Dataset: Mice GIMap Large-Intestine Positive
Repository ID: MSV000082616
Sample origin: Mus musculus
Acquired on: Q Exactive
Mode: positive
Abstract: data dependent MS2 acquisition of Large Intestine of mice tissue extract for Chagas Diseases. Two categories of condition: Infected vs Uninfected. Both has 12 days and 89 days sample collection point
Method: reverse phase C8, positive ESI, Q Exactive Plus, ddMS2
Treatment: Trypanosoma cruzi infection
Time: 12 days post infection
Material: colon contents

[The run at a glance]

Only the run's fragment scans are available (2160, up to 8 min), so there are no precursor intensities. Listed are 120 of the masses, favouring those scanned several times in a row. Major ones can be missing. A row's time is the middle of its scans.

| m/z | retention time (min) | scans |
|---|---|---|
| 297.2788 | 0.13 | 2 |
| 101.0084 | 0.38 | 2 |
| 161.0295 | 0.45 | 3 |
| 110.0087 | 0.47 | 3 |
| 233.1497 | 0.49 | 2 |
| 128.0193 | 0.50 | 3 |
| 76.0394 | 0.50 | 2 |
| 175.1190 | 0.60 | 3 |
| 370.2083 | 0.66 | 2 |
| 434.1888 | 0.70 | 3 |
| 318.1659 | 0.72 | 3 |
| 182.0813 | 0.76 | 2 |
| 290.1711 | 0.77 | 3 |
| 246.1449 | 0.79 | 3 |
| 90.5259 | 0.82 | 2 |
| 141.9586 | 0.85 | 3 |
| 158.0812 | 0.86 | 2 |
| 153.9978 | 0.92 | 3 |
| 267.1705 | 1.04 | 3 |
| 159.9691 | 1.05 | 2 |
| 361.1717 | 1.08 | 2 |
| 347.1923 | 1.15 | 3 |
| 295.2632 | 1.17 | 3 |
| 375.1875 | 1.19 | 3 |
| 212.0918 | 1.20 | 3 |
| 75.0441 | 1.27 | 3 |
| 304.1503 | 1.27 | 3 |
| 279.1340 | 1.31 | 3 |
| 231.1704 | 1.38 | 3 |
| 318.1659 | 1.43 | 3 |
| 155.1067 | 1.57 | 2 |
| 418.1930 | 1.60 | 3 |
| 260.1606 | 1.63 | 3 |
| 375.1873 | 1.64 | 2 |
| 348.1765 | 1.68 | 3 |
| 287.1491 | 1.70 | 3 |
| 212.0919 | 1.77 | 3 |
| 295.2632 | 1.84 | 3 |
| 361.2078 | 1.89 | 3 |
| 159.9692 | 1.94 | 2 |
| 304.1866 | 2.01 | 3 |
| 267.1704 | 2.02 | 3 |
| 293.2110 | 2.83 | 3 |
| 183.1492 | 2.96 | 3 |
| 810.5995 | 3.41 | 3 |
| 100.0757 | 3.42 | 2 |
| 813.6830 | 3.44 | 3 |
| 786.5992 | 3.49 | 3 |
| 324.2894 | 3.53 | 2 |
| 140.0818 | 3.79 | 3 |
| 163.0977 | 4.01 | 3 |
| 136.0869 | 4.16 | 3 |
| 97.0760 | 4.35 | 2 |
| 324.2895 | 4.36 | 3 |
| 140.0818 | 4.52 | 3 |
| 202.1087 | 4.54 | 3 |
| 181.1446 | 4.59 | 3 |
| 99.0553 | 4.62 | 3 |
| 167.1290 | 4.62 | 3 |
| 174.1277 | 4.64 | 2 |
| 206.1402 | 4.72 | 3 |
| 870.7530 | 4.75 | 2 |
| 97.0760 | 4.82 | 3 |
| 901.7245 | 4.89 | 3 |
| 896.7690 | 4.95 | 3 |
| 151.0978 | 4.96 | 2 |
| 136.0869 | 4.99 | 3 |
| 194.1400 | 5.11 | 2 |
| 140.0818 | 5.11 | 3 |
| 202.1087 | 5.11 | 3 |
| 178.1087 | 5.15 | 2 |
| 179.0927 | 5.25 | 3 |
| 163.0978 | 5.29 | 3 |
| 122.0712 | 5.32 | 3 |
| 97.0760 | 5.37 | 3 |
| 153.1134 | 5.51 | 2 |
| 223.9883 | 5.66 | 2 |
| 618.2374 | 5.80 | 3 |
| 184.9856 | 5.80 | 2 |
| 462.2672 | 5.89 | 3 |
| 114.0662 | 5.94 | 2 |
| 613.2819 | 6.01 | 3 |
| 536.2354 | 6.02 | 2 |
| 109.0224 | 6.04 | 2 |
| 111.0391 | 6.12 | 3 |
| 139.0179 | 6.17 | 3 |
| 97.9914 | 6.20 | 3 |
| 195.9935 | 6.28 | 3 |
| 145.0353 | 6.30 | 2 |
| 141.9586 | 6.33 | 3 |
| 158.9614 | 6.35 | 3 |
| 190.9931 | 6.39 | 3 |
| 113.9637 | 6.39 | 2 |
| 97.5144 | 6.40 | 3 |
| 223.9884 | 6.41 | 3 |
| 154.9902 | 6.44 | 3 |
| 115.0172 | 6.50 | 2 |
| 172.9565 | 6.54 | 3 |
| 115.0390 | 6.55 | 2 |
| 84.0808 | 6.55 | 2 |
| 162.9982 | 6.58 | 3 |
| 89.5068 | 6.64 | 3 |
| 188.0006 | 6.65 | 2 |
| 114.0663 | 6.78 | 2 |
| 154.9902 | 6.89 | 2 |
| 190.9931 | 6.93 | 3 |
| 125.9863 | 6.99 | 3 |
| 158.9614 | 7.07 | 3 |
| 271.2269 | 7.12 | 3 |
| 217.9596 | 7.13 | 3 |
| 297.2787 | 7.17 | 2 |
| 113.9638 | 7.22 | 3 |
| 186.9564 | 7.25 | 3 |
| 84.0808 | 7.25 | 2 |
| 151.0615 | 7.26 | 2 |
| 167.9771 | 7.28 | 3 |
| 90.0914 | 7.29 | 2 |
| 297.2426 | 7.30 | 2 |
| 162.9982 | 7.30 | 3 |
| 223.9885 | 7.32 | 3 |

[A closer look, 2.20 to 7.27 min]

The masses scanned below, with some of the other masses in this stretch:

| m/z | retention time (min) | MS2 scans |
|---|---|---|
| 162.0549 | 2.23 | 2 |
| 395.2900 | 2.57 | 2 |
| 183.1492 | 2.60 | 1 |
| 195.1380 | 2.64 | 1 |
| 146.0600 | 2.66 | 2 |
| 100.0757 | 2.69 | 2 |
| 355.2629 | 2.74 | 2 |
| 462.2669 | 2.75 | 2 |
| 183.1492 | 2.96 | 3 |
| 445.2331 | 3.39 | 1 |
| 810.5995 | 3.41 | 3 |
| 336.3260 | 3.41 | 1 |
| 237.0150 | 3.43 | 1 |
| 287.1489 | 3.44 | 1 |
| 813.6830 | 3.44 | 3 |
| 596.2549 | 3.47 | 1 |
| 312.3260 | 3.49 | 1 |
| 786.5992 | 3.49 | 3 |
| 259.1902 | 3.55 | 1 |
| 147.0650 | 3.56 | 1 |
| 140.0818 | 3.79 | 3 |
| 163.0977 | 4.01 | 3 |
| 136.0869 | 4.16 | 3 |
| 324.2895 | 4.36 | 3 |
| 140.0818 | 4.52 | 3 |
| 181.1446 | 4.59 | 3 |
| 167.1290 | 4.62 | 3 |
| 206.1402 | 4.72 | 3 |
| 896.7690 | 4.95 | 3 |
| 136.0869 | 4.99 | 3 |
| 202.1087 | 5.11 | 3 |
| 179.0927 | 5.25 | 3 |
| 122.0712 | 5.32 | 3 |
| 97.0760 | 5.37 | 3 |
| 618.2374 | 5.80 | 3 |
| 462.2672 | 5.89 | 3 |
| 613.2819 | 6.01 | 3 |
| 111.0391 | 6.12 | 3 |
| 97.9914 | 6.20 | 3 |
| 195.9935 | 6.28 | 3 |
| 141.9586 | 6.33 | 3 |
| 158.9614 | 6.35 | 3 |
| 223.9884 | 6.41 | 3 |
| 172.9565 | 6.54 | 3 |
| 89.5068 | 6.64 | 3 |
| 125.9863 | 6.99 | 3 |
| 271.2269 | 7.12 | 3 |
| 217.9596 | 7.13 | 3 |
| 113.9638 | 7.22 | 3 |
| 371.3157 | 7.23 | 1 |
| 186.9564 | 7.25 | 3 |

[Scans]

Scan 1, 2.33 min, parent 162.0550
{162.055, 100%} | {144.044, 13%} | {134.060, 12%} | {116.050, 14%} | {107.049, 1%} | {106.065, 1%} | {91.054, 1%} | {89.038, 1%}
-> C9H8NO2+; most likely C9H7NO2 as [M+H]+. No structure assigned. (p = 0.96). Class: Quinolines and derivatives.
Peak formulas, by exact mass: 162.055 C9H8NO2+ (precursor); 144.044 C9H6NO+; 134.060 C8H8NO+; 116.050 C8H6N+; 107.049 C7H7O+; 106.065 C7H8N+; 89.038 C7H5+
Structure candidates for C9H7NO2 [M+H]+, most likely first: Quinoline-4,8-diol, Oc1ccnc2c(O)cccc12: 0.06; quinoline-2,6-diol, Oc1ccc2nc(O)ccc2c1: 0.05; 1,5-isoquinolinediol, O=c1[nH]ccc2c(O)cccc12: 0.04; 4,6-Dihydroxyquinoline, O=c1cc[nH]c2ccc(O)cc12: 0.04; not listed: 0.81

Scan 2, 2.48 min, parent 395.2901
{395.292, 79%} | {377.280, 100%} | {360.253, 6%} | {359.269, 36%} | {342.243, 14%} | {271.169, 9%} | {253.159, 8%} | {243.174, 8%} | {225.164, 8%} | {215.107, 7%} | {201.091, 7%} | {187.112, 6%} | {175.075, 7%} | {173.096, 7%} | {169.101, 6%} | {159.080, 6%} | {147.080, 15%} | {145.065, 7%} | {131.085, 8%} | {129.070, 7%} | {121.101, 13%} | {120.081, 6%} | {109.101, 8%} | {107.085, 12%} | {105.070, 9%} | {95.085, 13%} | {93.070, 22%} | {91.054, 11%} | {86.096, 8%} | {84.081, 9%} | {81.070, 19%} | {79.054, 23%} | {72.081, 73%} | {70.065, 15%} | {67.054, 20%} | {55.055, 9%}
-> Composition C22H39N2O4+; not identified further. This ion alone may not settle the call. (p = 0.95).
Peak formulas, by exact mass: 395.292 C22H39N2O4+ (precursor); 377.280 C22H37N2O3+; 360.253 C22H34NO3+; 359.269 C22H35N2O2+; 342.243 C22H32NO2+; 215.107 C14H15O2+; 201.091 C13H13O2+; 187.112 C13H15O+; 175.075 C11H11O2+; 173.096 C12H13O+; 169.101 C13H13+; 159.080 C11H11O+; 147.080 C10H11O+; 145.065 C10H9O+; 131.085 C10H11+; 129.070 C10H9+; 121.101 C9H13+; 120.081 C8H10N+; 109.101 C8H13+; 107.085 C8H11+; 105.070 C8H9+; 95.085 C7H11+; 93.070 C7H9+; 91.054 C7H7+; 86.096 C5H12N+; 84.081 C5H10N+; 81.070 C6H9+; 79.054 C6H7+; 72.081 C4H10N+; 70.065 C4H8N+; 67.054 C5H7+; 55.055 C4H7+

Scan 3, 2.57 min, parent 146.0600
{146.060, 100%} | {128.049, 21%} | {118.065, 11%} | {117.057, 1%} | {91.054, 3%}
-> Composition C9H8NO+; not identified further. (p = 1.00).
Peak formulas, by exact mass: 146.060 C9H8NO+ (precursor); 128.049 C9H6N+; 118.065 C8H8N+; 91.054 C7H7+

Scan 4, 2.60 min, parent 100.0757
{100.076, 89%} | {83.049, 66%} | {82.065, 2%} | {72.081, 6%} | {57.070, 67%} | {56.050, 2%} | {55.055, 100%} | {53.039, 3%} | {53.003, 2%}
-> Composition C5H10NO+; not identified further. (p = 1.00).
Peak formulas, by exact mass: 100.076 C5H10NO+ (precursor); 83.049 C5H7O+; 72.081 C4H10N+; 57.070 C4H9+; 55.055 C4H7+

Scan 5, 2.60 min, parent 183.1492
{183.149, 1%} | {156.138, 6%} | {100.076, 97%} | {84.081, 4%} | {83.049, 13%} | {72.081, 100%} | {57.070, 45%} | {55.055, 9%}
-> Composition C10H19N2O+; not identified further. (p = 1.00).
Peak formulas, by exact mass: 183.149 C10H19N2O+ (precursor); 156.138 C9H18NO+; 100.076 C5H10NO+; 83.049 C5H7O+; 72.081 C4H10N+; 57.070 C4H9+; 55.055 C4H7+

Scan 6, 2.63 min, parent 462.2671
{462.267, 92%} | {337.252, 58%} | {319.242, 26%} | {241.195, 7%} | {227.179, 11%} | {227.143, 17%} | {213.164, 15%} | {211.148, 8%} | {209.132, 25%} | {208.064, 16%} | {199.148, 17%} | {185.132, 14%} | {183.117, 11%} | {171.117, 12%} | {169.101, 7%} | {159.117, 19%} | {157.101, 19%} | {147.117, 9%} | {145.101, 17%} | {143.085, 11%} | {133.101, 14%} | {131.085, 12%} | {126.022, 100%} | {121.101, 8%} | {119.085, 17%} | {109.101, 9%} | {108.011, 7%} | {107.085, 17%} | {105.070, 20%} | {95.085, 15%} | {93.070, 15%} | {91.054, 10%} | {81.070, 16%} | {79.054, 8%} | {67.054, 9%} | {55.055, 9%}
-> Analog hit: Taurocholic acid | CC(CCC(=O)NCCS(=O)(=O)O)C1CCC2C3C(O)CC4CC(O)CCC4(C)C3CC(O)C12C | [M+H-2H2O]+ | delta -18.0106 | -H2O. Ion formula C26H40NO4S+.
Peak formulas, by exact mass: 462.267 C26H40NO4S+ (precursor); 337.252 C24H33O+; 319.242 C24H31+; 241.195 C18H25+; 227.179 C17H23+; 213.164 C16H21+; 211.148 C16H19+; 209.132 C16H17+; 208.064 C7H14NO4S+; 199.148 C15H19+; 185.132 C14H17+; 183.117 C14H15+; 171.117 C13H15+; 169.101 C13H13+; 159.117 C12H15+; 157.101 C12H13+; 147.117 C11H15+; 145.101 C11H13+; 143.085 C11H11+; 133.101 C10H13+; 131.085 C10H11+; 126.022 C2H8NO3S+; 121.101 C9H13+; 119.085 C9H11+; 109.101 C8H13+; 108.011 C2H6NO2S+; 107.085 C8H11+; 105.070 C8H9+; 95.085 C7H11+; 93.070 C7H9+; 91.054 C7H7+; 81.070 C6H9+; 79.054 C6H7+; 67.054 C5H7+; 55.055 C4H7+

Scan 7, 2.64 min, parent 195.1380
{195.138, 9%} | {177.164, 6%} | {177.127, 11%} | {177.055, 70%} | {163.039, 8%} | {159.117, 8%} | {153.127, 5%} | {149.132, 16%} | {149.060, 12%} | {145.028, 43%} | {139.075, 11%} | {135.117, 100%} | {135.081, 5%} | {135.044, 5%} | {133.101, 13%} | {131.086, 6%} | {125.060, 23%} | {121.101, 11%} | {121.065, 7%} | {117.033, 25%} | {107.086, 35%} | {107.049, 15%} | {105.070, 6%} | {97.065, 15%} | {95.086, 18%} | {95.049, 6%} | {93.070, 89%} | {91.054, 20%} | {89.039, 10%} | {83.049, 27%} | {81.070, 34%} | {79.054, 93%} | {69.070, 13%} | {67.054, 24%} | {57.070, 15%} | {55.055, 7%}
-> Composition C12H19O2+; not identified further. (p = 1.00).
Peak formulas, by exact mass: 195.138 C12H19O2+ (precursor); 177.127 C12H17O+; 159.117 C12H15+; 153.127 C10H17O+; 149.132 C11H17+; 139.075 C8H11O2+; 135.117 C10H15+; 135.081 C9H11O+; 133.101 C10H13+; 131.086 C10H11+; 125.060 C7H9O2+; 121.101 C9H13+; 121.065 C8H9O+; 107.086 C8H11+; 107.049 C7H7O+; 105.070 C8H9+; 97.065 C6H9O+; 95.086 C7H11+; 95.049 C6H7O+; 93.070 C7H9+; 91.054 C7H7+; 89.039 C7H5+; 83.049 C5H7O+; 81.070 C6H9+; 79.054 C6H7+; 69.070 C5H9+; 67.054 C5H7+; 57.070 C4H9+; 55.055 C4H7+

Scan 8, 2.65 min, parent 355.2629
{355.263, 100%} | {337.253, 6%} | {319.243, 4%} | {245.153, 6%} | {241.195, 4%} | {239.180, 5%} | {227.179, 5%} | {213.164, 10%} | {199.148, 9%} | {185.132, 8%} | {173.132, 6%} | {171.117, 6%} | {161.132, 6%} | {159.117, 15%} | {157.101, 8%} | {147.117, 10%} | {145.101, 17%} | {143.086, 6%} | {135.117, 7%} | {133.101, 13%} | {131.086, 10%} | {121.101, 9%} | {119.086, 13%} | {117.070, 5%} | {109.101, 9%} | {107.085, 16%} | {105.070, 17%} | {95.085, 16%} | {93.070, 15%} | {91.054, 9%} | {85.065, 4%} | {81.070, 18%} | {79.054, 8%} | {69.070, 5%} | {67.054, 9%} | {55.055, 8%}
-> Composition C24H35O2+; not identified further. May be an in-source fragment. (p = 1.00).
Peak formulas, by exact mass: 355.263 C24H35O2+ (precursor); 337.253 C24H33O+; 319.243 C24H31+; 245.153 C16H21O2+; 241.195 C18H25+; 239.180 C18H23+; 227.179 C17H23+; 213.164 C16H21+; 199.148 C15H19+; 185.132 C14H17+; 173.132 C13H17+; 171.117 C13H15+; 161.132 C12H17+; 159.117 C12H15+; 157.101 C12H13+; 147.117 C11H15+; 145.101 C11H13+; 143.086 C11H11+; 135.117 C10H15+; 133.101 C10H13+; 131.086 C10H11+; 121.101 C9H13+; 119.086 C9H11+; 117.070 C9H9+; 109.101 C8H13+; 107.085 C8H11+; 105.070 C8H9+; 95.085 C7H11+; 93.070 C7H9+; 91.054 C7H7+; 85.065 C5H9O+; 81.070 C6H9+; 79.054 C6H7+; 69.070 C5H9+; 67.054 C5H7+; 55.055 C4H7+

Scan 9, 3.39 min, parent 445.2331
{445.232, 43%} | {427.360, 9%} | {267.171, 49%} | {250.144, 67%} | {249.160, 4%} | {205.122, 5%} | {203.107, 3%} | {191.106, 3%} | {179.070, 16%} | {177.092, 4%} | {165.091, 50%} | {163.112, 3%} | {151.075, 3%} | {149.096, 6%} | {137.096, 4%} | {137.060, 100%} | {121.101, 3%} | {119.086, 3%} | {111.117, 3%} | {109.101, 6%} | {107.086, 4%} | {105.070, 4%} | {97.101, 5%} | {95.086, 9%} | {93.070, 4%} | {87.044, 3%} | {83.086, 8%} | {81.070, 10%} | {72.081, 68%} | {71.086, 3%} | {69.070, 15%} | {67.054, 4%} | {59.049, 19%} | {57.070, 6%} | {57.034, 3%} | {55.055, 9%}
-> [M+H]+ of C24H32N2O6; best candidate, uncertain: JBIR-94, COc1cc(CCC(=O)NCCCCNC(=O)CCc2ccc(O)c(OC)c2)ccc1O. (p = 0.62). Class: Phenols.
Peak formulas, by exact mass: 445.232 C24H33N2O6+ (precursor); 267.171 C14H23N2O3+; 250.144 C14H20NO3+; 205.122 C13H17O2+; 179.070 C10H11O3+; 177.092 C11H13O2+; 165.091 C10H13O2+; 149.096 C10H13O+; 137.096 C9H13O+; 137.060 C8H9O2+; 109.101 C8H13+; 107.086 C8H11+; 97.101 C7H13+; 95.086 C7H11+; 83.086 C6H11+; 81.070 C6H9+; 72.081 C4H10N+; 69.070 C5H9+; 59.049 C3H7O+; 57.070 C4H9+; 55.055 C4H7+
Structure candidates for C24H32N2O6 [M+H]+, most likely first: JBIR-94, COc1cc(CCC(=O)NCCCCNC(=O)CCc2ccc(O)c(OC)c2)ccc1O: 0.62; not listed: 0.38

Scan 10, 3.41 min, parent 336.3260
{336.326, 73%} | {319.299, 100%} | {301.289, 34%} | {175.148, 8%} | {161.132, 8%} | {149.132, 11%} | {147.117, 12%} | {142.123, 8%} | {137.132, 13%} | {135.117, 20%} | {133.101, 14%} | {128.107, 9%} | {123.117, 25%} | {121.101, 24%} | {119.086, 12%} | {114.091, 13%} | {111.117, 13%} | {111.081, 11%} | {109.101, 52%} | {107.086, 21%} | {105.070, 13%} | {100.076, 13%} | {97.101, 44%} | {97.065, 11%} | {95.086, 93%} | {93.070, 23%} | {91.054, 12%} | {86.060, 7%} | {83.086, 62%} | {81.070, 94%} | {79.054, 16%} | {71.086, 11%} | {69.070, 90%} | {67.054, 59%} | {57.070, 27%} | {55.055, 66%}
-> Tentatively the lipid FA 22:2 amide (C22H41NO, [M+H]+). (p = 0.61).
Peak formulas, by exact mass: 336.326 C22H42NO+ (precursor); 319.299 C22H39O+; 301.289 C22H37+; 175.148 C13H19+; 161.132 C12H17+; 149.132 C11H17+; 147.117 C11H15+; 142.123 C8H16NO+; 137.132 C10H17+; 135.117 C10H15+; 133.101 C10H13+; 128.107 C7H14NO+; 123.117 C9H15+; 121.101 C9H13+; 119.086 C9H11+; 114.091 C6H12NO+; 111.117 C8H15+; 111.081 C7H11O+; 109.101 C8H13+; 107.086 C8H11+; 105.070 C8H9+; 100.076 C5H10NO+; 97.101 C7H13+; 97.065 C6H9O+; 95.086 C7H11+; 93.070 C7H9+; 91.054 C7H7+; 86.060 C4H8NO+; 83.086 C6H11+; 81.070 C6H9+; 79.054 C6H7+; 71.086 C5H11+; 69.070 C5H9+; 67.054 C5H7+; 57.070 C4H9+; 55.055 C4H7+

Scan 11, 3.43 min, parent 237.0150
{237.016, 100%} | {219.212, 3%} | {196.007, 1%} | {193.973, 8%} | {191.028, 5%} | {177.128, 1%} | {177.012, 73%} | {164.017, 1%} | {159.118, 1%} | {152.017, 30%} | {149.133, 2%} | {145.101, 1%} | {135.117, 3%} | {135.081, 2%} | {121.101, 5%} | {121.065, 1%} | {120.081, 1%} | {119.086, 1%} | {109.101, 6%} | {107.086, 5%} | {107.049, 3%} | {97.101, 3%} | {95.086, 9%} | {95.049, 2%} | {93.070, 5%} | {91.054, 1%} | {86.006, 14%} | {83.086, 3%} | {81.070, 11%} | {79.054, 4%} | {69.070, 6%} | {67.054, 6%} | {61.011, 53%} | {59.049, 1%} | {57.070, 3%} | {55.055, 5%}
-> [M+H]+ of C10H8N2OS2; best candidate, uncertain: 2-(4,5-dihydro-1,3-thiazol-2-yl)-1,3-benzothiazol-6-ol, Oc1ccc2nc(C3=NCCS3)sc2c1. (p = 0.52).
Peak formulas, by exact mass: 237.016 C10H9N2OS2+ (precursor); 191.028 C9H7N2OS+; 177.012 C8H5N2OS+; 152.017 C7H6NOS+; 107.049 C7H7O+; 86.006 C3H4NS+; 79.054 C6H7+; 61.011 C2H5S+
Structure candidates for C10H8N2OS2 [M+H]+, most likely first: 2-(4,5-dihydro-1,3-thiazol-2-yl)-1,3-benzothiazol-6-ol, Oc1ccc2nc(C3=NCCS3)sc2c1: 0.52; 2-(4,5-dihydro-1,3-thiazol-2-yl)-1,2-benzothiazol-3-one, O=c1c2ccccc2sn1C1=NCCS1: 0.04; 2-(4,5-dihydro-1,3-thiazol-2-yl)-1,3-benzothiazol-4-ol, Oc1cccc2sc(C3=NCCS3)nc12: 0.04; not listed: 0.40

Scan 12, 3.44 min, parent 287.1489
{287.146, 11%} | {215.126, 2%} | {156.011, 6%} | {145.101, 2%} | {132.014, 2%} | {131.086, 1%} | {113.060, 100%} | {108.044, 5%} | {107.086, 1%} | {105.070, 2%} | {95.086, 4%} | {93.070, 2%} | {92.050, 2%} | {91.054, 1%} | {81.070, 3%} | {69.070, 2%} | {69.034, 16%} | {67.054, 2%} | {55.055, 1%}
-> C14H23O6+; most likely C14H22O6 as [M+H]+. No structure assigned. (p = 0.88).
Peak formulas, by exact mass: 287.146 C14H23O6+ (precursor); 113.060 C6H9O2+; 69.034 C4H5O+
Structure candidates for C14H22O6 [M+H]+, most likely first: C=C(C)C(=O)OCCOCCOCCOC(=O)C(=C)C: 0.44; C=C(C)C(=O)OC(C)OCCOC(C)OC(=O)C(=C)C: 0.07; not listed: 0.49

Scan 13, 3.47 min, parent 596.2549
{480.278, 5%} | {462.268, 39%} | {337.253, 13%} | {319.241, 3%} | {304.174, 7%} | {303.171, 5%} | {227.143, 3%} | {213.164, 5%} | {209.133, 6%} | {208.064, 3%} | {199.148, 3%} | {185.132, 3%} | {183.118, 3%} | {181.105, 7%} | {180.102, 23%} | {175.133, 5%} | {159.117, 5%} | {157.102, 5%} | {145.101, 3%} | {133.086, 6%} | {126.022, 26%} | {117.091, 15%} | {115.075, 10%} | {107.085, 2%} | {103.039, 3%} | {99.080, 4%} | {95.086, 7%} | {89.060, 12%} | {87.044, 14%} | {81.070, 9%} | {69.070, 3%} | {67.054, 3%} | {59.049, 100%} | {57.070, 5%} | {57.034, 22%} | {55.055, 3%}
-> [M+H]+ of C26H45NO10S2; a weak lead is 3-Sulfocholyltaurine, CC(CCC(=O)NCCS(=O)(=O)O)C1CCC2C3C(O)CC4CC(OS(=O)(=O)O)CCC4(C)C3CC(O)C12C or something close to it. (p = 0.52).
Peak formulas, by exact mass: 462.268 C22H40NO9+; 337.253 C24H33O+; 304.174 C18H26NOS+; 213.164 C16H21+; 209.133 C16H17+; 180.102 C10H14NO2+; 175.133 C9H19O3+; 159.117 C12H15+; 157.102 C12H13+; 133.086 C6H13O3+; 126.022 C2H8NO3S+; 117.091 C6H13O2+; 115.075 C6H11O2+; 99.080 C6H11O+; 95.086 C7H11+; 89.060 C4H9O2+; 87.044 C4H7O2+; 81.070 C6H9+; 59.049 C3H7O+; 57.070 C4H9+; 57.034 C3H5O+
Structure candidates for C26H45NO10S2 [M+H]+, most likely first: 3-Sulfocholyltaurine, CC(CCC(=O)NCCS(=O)(=O)O)C1CCC2C3C(O)CC4CC(OS(=O)(=O)O)CCC4(C)C3CC(O)C12C: 0.30; CC(CCC(=O)NCCS(=O)(=O)O)C1CCC2C3C(OS(=O)(=O)O)CC4CC(O)CCC4(C)C3CC(O)C12C: 0.10; CC(CCC(=O)NCCS(=O)(=O)O)C1CCC2C3C(O)CC4CC(O)CCC4(C)C3CC(OS(=O)(=O)O)C12C (in silico): 0.03; not listed: 0.57

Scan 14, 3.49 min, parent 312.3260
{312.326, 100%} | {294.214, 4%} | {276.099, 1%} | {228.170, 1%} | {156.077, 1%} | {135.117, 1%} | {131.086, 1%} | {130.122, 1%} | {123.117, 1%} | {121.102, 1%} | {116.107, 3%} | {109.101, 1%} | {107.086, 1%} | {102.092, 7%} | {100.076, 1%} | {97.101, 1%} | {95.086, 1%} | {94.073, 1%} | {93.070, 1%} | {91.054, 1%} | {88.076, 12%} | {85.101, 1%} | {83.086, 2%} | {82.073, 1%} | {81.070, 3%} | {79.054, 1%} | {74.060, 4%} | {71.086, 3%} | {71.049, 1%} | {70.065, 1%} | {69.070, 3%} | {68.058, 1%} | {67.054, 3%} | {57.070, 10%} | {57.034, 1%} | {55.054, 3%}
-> [M+H]+ of C20H41NO; a weak lead is Icosanamide, CCCCCCCCCCCCCCCCCCCC(N)=O or something close to it. (p = 0.52).
Peak formulas, by exact mass: 312.326 C20H42NO+ (precursor); 135.117 C10H15+; 130.122 C7H16NO+; 123.117 C9H15+; 121.102 C9H13+; 116.107 C6H14NO+; 109.101 C8H13+; 107.086 C8H11+; 102.092 C5H12NO+; 100.076 C5H10NO+; 97.101 C7H13+; 95.086 C7H11+; 93.070 C7H9+; 88.076 C4H10NO+; 85.101 C6H13+; 83.086 C6H11+; 81.070 C6H9+; 79.054 C6H7+; 74.060 C3H8NO+; 71.086 C5H11+; 71.049 C4H7O+; 70.065 C4H8N+; 69.070 C5H9+; 67.054 C5H7+; 57.070 C4H9+; 57.034 C3H5O+; 55.054 C4H7+
Structure candidates for C20H41NO [M+H]+, most likely first: Icosanamide, CCCCCCCCCCCCCCCCCCCC(N)=O: 0.35; not listed: 0.65

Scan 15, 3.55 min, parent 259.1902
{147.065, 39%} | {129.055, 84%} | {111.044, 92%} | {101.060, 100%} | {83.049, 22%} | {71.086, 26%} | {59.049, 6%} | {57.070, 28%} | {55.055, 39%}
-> [M+H]+ of C14H26O4; probably Mono(2-ethylhexyl) adipate, CCCCC(CC)COC(=O)CCCCC(=O)O or a near isomer. (p = 0.83). Class: Fatty Acyls.
Peak formulas, by exact mass: 147.065 C6H11O4+; 129.055 C6H9O3+; 111.044 C6H7O2+; 101.060 C5H9O2+; 83.049 C5H7O+; 71.086 C5H11+; 59.049 C3H7O+; 57.070 C4H9+; 55.055 C4H7+
Structure candidates for C14H26O4 [M+H]+, most likely first: Mono(2-ethylhexyl) adipate, CCCCC(CC)COC(=O)CCCCC(=O)O: 0.33; Diisobutyl adipate, CC(C)COC(=O)CCCCC(=O)OCC(C)C: 0.04; not listed: 0.63

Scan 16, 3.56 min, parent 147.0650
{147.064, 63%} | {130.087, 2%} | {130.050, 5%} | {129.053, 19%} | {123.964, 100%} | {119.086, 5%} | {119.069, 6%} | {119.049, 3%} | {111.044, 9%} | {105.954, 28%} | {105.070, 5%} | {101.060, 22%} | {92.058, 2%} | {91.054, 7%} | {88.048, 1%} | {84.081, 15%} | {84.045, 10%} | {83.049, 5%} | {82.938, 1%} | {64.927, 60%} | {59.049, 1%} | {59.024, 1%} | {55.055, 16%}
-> Neutral losses: CH2O2 to 101.060. Small ions: 101.060 C5H9O2+, 84.081 C5H10N+, 84.045 C4H6NO+, 83.049 C5H7O+, 55.055 C4H7+. Possible markers: 84.081 (lysine or pipecolate immonium). No confident formula. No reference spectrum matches.

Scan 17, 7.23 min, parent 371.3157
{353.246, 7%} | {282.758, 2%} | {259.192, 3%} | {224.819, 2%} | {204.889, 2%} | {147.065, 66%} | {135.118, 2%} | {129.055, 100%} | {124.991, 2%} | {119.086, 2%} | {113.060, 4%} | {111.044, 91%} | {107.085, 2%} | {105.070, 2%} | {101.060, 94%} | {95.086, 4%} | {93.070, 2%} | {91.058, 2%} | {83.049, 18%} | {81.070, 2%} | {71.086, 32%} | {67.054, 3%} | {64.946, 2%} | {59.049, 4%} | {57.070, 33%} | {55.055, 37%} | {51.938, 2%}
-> Putatively Di(2-ethylhexyl) adipate (C22H42O4, [M+H]+): CCCCC(CC)COC(=O)CCCCC(=O)OCC(CC)CCCC.
Peak formulas, by exact mass: 147.065 C6H11O4+; 129.055 C6H9O3+; 111.044 C6H7O2+; 101.060 C5H9O2+; 83.049 C5H7O+; 71.086 C5H11+; 57.070 C4H9+ (*CCCC); 55.055 C4H7+

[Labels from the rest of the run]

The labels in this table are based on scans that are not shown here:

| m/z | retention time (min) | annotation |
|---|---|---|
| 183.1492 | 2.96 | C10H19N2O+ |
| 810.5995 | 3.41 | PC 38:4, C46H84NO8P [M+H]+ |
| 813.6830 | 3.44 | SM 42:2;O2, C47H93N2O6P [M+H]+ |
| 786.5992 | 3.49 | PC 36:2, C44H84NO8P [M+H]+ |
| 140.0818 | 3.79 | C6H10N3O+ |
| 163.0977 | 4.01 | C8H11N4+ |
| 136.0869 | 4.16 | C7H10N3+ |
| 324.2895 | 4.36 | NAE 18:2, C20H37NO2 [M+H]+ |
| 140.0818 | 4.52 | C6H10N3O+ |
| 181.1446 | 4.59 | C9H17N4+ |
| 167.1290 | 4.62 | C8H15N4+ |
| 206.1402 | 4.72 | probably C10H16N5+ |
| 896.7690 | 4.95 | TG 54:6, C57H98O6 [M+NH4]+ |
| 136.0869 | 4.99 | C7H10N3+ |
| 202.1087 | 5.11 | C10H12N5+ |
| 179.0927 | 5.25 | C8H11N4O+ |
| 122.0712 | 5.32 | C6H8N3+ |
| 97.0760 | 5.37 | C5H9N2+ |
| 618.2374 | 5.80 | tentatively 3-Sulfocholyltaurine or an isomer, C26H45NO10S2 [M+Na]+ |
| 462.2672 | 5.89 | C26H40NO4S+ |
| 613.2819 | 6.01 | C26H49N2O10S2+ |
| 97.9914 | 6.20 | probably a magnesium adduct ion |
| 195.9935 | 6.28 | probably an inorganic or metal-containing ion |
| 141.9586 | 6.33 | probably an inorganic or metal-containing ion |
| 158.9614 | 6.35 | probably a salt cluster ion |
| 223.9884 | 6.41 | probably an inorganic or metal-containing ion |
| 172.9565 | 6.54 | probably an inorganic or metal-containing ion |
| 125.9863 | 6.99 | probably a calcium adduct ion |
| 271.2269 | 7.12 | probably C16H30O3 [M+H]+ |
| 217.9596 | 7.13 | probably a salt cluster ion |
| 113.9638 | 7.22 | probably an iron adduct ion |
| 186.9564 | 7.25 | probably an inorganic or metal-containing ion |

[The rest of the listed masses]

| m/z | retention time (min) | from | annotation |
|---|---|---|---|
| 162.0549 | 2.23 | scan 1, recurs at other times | probably C9H7NO2 [M+H]+ (perhaps background, or a peak's tail) |
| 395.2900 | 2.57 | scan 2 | probably C22H39N2O4+ |
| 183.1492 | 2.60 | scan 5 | C10H19N2O+ |
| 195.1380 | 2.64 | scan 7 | C12H19O2+ |
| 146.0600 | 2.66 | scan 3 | C9H8NO+ |
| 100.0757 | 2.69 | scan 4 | C5H10NO+ |
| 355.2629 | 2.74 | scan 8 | C24H35O2+ |
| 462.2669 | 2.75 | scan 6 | C26H40NO4S+ |
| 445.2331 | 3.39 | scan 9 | tentatively JBIR-94, C24H32N2O6 [M+H]+ |
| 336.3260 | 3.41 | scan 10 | tentatively FA 22:2 amide, C22H41NO [M+H]+, usually a lab contaminant |
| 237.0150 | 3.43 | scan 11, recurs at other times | tentatively 2-(4,5-dihydro-1,3-thiazol-2-yl)-1,3-benzothiazol-6-ol, C10H8N2OS2 [M+H]+ (perhaps background, or a peak's tail) |
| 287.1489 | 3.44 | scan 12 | probably C14H22O6 [M+H]+ |
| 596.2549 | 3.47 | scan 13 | tentatively 3-Sulfocholyltaurine or an isomer, C26H45NO10S2 [M+H]+ |
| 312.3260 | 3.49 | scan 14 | tentatively Icosanamide or an isomer, C20H41NO [M+H]+ |
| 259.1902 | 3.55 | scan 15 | likely Mono(2-ethylhexyl) adipate or an isomer, C14H26O4 [M+H]+, usually a lab contaminant |
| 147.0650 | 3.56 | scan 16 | unknown |
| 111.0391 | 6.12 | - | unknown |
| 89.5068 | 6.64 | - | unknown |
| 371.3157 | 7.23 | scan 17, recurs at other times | putatively Di(2-ethylhexyl) adipate, C22H42O4 [M+H]+, usually a lab contaminant (perhaps background, or a peak's tail) |